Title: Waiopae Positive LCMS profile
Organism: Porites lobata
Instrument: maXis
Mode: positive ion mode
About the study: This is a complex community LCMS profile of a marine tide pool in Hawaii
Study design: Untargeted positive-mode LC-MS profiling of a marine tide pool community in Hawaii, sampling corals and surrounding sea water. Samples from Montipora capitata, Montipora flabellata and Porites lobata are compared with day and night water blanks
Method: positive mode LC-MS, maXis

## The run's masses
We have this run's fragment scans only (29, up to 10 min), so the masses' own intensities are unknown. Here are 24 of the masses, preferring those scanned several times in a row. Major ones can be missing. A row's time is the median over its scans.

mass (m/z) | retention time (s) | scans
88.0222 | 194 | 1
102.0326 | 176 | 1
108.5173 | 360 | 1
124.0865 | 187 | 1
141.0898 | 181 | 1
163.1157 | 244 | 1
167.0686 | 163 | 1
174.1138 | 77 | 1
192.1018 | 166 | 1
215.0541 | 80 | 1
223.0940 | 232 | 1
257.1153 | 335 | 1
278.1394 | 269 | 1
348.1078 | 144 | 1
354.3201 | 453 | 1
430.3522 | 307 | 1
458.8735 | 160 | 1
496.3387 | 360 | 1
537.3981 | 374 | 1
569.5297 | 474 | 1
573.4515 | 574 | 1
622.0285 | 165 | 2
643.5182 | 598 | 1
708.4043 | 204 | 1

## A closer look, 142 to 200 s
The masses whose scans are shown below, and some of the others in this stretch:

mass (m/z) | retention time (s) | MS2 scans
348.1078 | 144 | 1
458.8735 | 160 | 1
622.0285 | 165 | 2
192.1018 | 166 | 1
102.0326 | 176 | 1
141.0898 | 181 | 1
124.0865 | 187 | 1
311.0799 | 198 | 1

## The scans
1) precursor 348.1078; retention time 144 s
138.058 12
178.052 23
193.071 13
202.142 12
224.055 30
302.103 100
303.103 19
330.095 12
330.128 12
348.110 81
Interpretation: Tentative composition C17H18NO7+.

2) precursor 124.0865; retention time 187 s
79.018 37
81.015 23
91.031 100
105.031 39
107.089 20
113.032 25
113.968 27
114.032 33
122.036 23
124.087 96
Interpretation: Tentative composition C6H10N3+. The call may need more than this one scan. Much of the strong signal is not assigned to this ion.

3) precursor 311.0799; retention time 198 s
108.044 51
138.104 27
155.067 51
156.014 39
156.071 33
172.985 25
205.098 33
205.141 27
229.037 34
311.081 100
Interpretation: [M+H]+ of C12H14N4O4S; a weak lead is Sulfadimethoxine, COc1cc(NS(=O)(=O)c2ccc(N)cc2)nc(OC)n1 or something close to it.

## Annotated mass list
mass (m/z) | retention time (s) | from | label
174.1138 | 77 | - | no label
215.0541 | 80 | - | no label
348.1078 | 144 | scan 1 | tentatively C17H18NO7+
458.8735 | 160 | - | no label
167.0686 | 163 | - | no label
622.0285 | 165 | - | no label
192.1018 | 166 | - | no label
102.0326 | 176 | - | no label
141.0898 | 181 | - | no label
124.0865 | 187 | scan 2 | tentatively C6H10N3+ (the spectrum may be mixed)
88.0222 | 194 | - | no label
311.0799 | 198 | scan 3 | tentatively Sulfadimethoxine or an isomer, C12H14N4O4S [M+H]+, often an added standard
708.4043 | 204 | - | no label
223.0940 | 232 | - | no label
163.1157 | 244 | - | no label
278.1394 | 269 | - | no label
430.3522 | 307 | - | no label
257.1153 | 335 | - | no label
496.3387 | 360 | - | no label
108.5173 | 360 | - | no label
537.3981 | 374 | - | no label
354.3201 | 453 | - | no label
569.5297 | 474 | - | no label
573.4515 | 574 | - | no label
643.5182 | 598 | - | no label